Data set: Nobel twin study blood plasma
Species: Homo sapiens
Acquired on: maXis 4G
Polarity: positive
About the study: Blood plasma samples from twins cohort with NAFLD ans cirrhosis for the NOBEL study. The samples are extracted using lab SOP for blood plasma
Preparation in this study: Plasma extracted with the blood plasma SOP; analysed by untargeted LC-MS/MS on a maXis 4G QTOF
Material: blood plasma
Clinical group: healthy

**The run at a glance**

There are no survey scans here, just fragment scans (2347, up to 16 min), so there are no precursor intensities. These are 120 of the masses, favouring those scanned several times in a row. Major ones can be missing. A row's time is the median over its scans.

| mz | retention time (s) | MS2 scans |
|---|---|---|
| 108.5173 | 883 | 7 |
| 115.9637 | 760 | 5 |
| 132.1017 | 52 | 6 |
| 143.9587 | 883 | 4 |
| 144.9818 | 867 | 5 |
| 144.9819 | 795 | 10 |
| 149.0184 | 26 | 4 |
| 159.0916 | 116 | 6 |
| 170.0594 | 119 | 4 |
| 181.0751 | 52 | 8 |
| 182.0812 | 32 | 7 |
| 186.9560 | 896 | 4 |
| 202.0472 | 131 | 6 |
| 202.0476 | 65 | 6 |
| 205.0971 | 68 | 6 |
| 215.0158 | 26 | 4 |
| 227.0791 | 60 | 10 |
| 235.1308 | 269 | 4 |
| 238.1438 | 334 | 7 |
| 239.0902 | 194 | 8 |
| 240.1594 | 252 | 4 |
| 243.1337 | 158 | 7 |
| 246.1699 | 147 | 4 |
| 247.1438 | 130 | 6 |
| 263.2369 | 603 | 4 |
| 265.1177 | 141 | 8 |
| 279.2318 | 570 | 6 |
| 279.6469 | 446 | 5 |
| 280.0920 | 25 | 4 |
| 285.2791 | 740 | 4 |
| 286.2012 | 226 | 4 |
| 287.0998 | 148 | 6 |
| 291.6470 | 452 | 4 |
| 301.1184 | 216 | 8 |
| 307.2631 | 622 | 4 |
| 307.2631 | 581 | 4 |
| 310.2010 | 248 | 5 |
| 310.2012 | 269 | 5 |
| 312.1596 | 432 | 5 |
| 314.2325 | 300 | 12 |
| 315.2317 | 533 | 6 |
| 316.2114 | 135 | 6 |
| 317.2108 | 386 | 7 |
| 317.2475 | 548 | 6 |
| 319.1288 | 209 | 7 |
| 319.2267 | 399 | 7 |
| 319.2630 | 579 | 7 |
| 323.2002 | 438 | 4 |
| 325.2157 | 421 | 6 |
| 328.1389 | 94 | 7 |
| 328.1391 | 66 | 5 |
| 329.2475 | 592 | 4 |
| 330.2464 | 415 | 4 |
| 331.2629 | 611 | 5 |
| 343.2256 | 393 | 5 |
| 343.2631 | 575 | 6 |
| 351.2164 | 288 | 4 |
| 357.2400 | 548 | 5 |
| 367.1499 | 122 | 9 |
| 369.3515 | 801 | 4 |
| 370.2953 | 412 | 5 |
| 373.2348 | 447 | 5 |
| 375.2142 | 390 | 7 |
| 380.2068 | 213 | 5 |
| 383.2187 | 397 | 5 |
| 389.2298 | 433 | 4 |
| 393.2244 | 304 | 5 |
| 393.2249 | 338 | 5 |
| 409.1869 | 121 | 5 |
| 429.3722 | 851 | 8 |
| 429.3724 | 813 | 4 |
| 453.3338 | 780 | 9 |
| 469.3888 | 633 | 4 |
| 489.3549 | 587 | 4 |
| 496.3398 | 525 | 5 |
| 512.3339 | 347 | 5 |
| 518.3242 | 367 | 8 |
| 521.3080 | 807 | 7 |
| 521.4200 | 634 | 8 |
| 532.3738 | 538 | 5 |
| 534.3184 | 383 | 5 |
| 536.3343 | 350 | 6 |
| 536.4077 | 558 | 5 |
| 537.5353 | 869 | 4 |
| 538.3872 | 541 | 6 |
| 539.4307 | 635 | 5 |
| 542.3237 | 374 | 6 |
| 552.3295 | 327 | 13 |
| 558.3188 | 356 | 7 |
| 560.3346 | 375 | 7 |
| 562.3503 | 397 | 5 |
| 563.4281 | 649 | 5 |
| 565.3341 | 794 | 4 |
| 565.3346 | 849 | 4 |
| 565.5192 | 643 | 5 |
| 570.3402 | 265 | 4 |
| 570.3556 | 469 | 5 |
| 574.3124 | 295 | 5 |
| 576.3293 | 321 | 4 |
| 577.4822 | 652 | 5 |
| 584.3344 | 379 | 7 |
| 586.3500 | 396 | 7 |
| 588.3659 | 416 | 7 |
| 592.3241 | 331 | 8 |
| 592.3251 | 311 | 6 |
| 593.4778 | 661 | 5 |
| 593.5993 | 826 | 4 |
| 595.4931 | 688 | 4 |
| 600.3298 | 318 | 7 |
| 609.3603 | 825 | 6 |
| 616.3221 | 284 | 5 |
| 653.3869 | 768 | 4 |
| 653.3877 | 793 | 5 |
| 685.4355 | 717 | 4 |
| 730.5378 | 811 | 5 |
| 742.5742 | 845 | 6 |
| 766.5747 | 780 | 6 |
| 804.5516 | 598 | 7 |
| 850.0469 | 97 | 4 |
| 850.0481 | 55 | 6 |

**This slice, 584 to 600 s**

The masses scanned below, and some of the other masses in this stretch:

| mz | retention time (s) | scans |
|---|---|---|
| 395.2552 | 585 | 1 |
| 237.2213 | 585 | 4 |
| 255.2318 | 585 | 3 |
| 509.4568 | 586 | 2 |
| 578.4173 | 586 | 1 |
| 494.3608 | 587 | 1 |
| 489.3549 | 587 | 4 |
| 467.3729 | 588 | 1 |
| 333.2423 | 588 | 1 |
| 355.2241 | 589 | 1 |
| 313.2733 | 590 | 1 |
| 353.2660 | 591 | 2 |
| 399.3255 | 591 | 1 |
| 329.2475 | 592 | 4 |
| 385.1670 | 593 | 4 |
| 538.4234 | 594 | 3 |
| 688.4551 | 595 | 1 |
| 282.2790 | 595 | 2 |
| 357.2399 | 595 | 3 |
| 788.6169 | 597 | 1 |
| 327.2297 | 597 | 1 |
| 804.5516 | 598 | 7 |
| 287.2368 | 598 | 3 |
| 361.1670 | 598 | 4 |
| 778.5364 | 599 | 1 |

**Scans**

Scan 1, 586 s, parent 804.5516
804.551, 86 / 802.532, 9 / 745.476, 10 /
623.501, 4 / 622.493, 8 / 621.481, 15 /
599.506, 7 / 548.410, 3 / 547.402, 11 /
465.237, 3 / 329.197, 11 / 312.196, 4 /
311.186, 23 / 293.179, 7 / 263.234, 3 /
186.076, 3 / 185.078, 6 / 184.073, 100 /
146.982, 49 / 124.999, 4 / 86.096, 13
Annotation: Likely the lipid PC 38:7 (C46H78NO8P, [M+H]+). Confidence 0.89.
Peak assignments:
- 86.096 C5H12N+
- 184.073 C5H15NO4P+
- 311.186 C20H25NO2+•
- 312.196 C20H26NO2+
- 329.197 C20H27NO3+•
- 547.402 C36H53NO3+•
- 621.481 C34H70O7P+
- 622.493 C37H69NO4P+
- 745.476 C43H70O8P+ loss of C3H9N
- 804.551 precursor

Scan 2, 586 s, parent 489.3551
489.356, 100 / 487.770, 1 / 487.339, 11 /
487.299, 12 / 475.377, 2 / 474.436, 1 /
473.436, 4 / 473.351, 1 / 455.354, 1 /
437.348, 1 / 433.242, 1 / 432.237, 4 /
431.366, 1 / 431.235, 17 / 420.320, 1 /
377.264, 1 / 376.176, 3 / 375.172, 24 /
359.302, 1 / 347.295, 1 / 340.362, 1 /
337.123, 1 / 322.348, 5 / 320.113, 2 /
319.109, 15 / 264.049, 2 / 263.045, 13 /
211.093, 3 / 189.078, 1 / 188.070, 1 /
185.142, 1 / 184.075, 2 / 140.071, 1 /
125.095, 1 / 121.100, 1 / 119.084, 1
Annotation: Best ion formula, uncertain: C30H49O5+. This scan alone may not settle the call.

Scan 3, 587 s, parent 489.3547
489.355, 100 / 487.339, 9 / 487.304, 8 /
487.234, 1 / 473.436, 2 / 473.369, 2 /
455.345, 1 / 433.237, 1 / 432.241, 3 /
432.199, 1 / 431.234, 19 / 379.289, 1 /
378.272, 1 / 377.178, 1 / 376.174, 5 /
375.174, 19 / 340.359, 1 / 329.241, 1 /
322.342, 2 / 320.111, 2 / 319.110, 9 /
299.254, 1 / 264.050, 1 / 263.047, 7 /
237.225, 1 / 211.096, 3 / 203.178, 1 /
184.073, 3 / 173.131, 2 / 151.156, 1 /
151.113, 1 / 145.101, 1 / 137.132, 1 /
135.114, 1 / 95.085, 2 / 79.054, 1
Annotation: Best ion formula, uncertain: C28H50NaO5+. Another ion of the same compound would help confirm this.

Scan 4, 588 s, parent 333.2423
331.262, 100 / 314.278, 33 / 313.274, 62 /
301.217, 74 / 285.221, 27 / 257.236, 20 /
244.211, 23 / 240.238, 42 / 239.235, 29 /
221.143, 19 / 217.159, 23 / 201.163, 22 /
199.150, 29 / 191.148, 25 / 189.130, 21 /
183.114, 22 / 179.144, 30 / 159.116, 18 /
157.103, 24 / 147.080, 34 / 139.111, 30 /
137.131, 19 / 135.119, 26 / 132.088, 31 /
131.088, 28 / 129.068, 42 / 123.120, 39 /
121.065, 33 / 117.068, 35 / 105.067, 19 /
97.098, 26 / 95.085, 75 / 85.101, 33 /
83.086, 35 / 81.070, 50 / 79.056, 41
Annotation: Fragments with one fitting formula: 159.116 C12H15+, 139.111 C9H15O+, 95.085 C7H11+, 85.101 C6H13+, 83.086 C6H11+, 81.070 C6H9+.

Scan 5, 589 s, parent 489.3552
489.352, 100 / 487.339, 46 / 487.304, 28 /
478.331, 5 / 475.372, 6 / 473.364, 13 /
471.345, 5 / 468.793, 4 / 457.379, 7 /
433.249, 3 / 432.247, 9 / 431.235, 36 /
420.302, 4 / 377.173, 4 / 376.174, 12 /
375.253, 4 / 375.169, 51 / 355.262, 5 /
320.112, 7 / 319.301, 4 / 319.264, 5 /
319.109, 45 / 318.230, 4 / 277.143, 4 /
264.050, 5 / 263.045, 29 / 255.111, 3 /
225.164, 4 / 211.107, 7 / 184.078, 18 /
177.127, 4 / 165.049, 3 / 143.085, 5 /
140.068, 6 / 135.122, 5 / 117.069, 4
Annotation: Losses from the precursor: H2O to 471.345. Fragments with one fitting formula: 143.085 C11H11+, 117.069 C9H9+.

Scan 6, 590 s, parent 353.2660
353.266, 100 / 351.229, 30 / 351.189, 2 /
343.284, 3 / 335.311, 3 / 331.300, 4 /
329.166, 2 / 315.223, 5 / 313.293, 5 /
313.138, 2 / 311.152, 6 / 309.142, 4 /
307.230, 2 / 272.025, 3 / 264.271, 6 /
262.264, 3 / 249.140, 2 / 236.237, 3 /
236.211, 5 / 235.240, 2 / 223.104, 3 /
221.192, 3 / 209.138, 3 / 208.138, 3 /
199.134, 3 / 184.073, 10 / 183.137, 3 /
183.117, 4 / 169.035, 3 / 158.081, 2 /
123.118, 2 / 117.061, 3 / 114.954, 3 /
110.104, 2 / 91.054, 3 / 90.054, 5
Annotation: Fragments with one fitting formula: 91.054 C7H7+, 90.054 C3H8NO2+.

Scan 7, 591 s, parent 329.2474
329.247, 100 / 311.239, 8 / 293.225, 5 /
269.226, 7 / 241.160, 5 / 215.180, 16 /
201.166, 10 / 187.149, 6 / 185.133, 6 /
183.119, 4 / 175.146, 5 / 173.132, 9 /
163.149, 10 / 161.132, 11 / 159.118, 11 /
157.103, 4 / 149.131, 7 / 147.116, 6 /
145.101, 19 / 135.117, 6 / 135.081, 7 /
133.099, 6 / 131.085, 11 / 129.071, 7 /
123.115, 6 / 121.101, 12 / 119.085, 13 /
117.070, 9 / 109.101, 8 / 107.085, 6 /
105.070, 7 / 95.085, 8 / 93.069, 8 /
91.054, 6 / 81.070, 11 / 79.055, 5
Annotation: Ion formula C22H33O2+; adduct and structure open. Confidence 1.00.
Peak assignments:
- 79.055 C6H7+
- 81.070 C6H9+
- 91.054 C7H7+
- 93.069 C7H9+
- 95.085 C7H11+
- 105.070 C8H9+
- 107.085 C8H11+
- 109.101 C8H13+
- 117.070 C9H9+
- 119.085 C9H11+
- 121.101 C9H13+
- 131.085 C10H11+
- 135.081 C9H11O+
- 135.117 C10H15+
- 145.101 C11H13+
- 147.116 C11H15+
- 149.131 C11H17+
- 161.132 C12H17+
- 173.132 C13H17+
- 185.133 C14H17+
- 187.149 C14H19+
- 215.180 C16H23+
- 269.226 C20H29+ loss of C2H4O2
- 293.225 C22H29+ loss of 2 H2O
- 329.247 precursor

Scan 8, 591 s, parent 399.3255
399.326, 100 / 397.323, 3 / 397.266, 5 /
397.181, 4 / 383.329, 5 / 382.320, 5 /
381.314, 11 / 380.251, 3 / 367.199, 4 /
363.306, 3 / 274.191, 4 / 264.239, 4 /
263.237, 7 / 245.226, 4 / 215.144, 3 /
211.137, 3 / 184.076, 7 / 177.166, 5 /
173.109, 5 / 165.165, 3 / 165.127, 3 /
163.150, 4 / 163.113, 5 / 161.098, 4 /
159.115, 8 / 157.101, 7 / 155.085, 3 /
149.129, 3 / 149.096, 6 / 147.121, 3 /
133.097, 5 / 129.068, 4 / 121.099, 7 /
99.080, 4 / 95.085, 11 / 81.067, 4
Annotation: Losses from the precursor: H2O to 381.314. Fragments with one fitting formula: 165.127 C11H17O+, 155.085 C12H11+, 149.129 C6H17N2O2+, 149.096 C10H13O+, 133.097 C5H13N2O2+, 95.085 C7H11+.

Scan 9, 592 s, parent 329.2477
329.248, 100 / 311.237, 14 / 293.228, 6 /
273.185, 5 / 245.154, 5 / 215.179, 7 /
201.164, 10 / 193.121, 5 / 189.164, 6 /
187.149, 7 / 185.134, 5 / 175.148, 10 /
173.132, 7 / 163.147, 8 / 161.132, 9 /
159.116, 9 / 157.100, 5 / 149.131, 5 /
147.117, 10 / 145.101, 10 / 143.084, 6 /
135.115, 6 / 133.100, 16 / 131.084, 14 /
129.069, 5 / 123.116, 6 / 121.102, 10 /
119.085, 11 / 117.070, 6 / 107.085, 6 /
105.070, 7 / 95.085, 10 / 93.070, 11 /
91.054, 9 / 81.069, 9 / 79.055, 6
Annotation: Ion formula C22H33O2+; adduct and structure open. Confidence 1.00.
Peak assignments:
- 79.055 C6H7+
- 81.069 C6H9+
- 91.054 C7H7+
- 93.070 C7H9+
- 95.085 C7H11+
- 105.070 C8H9+
- 107.085 C8H11+
- 117.070 C9H9+
- 119.085 C9H11+
- 121.102 C9H13+
- 123.116 C9H15+
- 129.069 C10H9+
- 131.084 C10H11+
- 133.100 C10H13+
- 143.084 C11H11+
- 145.101 C11H13+
- 147.117 C11H15+
- 157.100 C12H13+
- 159.116 C12H15+
- 161.132 C12H17+
- 163.147 C12H19+
- 173.132 C13H17+
- 175.148 C13H19+
- 189.164 C14H21+
- 193.121 C12H17O2+
- 201.164 C15H21+
- 215.179 C16H23+
- 273.185 C18H25O2+ loss of C4H8
- 311.237 C22H31O+ loss of H2O
- 329.248 precursor

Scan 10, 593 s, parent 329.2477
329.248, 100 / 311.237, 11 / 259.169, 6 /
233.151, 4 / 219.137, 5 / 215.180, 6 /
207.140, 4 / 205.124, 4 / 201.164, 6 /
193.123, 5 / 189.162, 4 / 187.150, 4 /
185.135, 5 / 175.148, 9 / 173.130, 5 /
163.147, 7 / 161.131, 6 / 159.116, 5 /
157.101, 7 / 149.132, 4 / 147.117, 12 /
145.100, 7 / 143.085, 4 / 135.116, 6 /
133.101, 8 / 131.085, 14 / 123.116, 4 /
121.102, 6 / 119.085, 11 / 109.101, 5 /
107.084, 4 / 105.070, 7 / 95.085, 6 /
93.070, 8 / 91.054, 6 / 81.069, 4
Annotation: Ion formula C22H33O2+; adduct and structure open. Confidence 1.00.
Peak assignments:
- 81.069 C6H9+
- 91.054 C7H7+
- 93.070 C7H9+
- 95.085 C7H11+
- 105.070 C8H9+
- 107.084 C8H11+
- 109.101 C8H13+
- 119.085 C9H11+
- 121.102 C9H13+
- 123.116 C9H15+
- 131.085 C10H11+
- 133.101 C10H13+
- 135.116 C10H15+
- 143.085 C11H11+
- 145.100 C11H13+
- 147.117 C11H15+
- 149.132 C11H17+
- 157.101 C12H13+
- 159.116 C12H15+
- 161.131 C12H17+
- 175.148 C13H19+
- 201.164 C15H21+
- 215.180 C16H23+
- 219.137 C14H19O2+
- 259.169 C17H23O2+ loss of C5H10
- 311.237 C22H31O+ loss of H2O
- 329.248 precursor

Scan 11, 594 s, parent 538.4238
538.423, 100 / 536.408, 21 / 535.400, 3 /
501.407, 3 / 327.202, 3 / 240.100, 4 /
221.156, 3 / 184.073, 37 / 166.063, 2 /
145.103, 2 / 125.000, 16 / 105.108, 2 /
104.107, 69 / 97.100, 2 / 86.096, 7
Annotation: Tentatively the lipid LPC O-20:0 (C28H60NO6P, [M+H]+). Confidence 0.66.
Peak assignments:
- 86.096 C5H12N+
- 104.107 C5H14NO+
- 125.000 C2H6O4P+
- 184.073 C5H15NO4P+
- 240.100 C8H19NO5P+
- 538.423 precursor

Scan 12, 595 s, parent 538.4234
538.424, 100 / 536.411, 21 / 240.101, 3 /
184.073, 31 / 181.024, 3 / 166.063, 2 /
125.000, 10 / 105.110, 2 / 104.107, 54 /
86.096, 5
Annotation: Tentatively the lipid LPC O-20:0 (C28H60NO6P, [M+H]+). Confidence 0.67.
Peak assignments:
- 86.096 C5H12N+
- 104.107 C5H14NO+
- 125.000 C2H6O4P+
- 166.063 C5H13NO3P+
- 184.073 C5H15NO4P+
- 538.424 precursor

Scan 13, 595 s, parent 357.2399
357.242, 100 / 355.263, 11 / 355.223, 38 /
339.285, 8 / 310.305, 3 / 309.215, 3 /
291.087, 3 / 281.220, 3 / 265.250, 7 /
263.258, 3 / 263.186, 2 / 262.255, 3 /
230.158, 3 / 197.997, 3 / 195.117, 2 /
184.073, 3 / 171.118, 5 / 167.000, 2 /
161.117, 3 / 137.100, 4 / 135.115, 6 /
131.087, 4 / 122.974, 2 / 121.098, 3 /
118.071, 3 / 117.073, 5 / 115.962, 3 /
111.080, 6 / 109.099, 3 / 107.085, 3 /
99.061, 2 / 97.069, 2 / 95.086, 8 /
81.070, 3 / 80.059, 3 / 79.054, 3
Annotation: Fragments with one fitting formula: 161.117 C8H17O3+, 111.080 C7H11O+, 107.085 C8H11+, 95.086 C7H11+, 79.054 C6H7+.

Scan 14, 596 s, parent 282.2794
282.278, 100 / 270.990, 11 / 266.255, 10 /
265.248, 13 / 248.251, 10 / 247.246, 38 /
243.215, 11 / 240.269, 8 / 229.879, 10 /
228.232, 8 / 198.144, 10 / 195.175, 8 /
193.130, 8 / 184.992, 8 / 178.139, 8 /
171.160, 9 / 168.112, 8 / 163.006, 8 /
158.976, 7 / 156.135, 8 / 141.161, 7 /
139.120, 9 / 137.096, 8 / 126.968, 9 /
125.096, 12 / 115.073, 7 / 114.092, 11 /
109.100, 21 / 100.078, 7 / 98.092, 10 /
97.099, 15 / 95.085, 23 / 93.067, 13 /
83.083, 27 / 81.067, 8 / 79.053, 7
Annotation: Ion formula C18H36NO+; adduct and structure open.

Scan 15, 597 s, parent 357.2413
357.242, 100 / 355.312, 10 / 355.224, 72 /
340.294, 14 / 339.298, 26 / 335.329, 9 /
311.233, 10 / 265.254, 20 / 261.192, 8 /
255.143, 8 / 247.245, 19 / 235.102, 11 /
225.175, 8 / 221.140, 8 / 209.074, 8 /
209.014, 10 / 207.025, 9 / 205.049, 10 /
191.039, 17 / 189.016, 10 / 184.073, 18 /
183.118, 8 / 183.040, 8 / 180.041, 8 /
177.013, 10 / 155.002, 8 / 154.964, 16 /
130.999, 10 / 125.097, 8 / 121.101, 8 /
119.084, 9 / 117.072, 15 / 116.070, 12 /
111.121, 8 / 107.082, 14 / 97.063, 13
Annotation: Fragments with one fitting formula: 121.101 C9H13+, 116.070 C5H10NO2+, 107.082 C3H11N2O2+.

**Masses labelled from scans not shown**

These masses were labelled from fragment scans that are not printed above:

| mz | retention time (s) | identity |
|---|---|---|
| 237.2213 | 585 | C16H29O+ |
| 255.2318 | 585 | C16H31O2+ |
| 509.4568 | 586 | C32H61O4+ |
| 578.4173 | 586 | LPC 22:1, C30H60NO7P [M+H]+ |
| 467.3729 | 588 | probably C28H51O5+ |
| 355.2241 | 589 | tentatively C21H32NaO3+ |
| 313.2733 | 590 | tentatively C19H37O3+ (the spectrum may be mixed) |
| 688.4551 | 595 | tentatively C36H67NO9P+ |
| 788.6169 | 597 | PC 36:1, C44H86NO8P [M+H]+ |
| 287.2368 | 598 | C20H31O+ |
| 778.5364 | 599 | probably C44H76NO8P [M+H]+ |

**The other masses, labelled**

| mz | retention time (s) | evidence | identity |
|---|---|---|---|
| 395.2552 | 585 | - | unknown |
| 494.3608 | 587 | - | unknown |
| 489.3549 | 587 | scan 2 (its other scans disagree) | tentatively C30H49O5+ |
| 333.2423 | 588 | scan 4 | unknown |
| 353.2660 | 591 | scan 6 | unknown |
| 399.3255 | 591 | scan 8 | unknown |
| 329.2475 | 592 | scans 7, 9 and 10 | C22H33O2+ |
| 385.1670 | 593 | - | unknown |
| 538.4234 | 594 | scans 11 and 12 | tentatively LPC O-20:0, C28H60NO6P [M+H]+ |
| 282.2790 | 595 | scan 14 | probably C18H36NO+ |
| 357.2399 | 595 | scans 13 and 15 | unknown |
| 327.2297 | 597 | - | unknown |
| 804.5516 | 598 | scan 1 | likely PC 38:7, C46H78NO8P [M+H]+ |
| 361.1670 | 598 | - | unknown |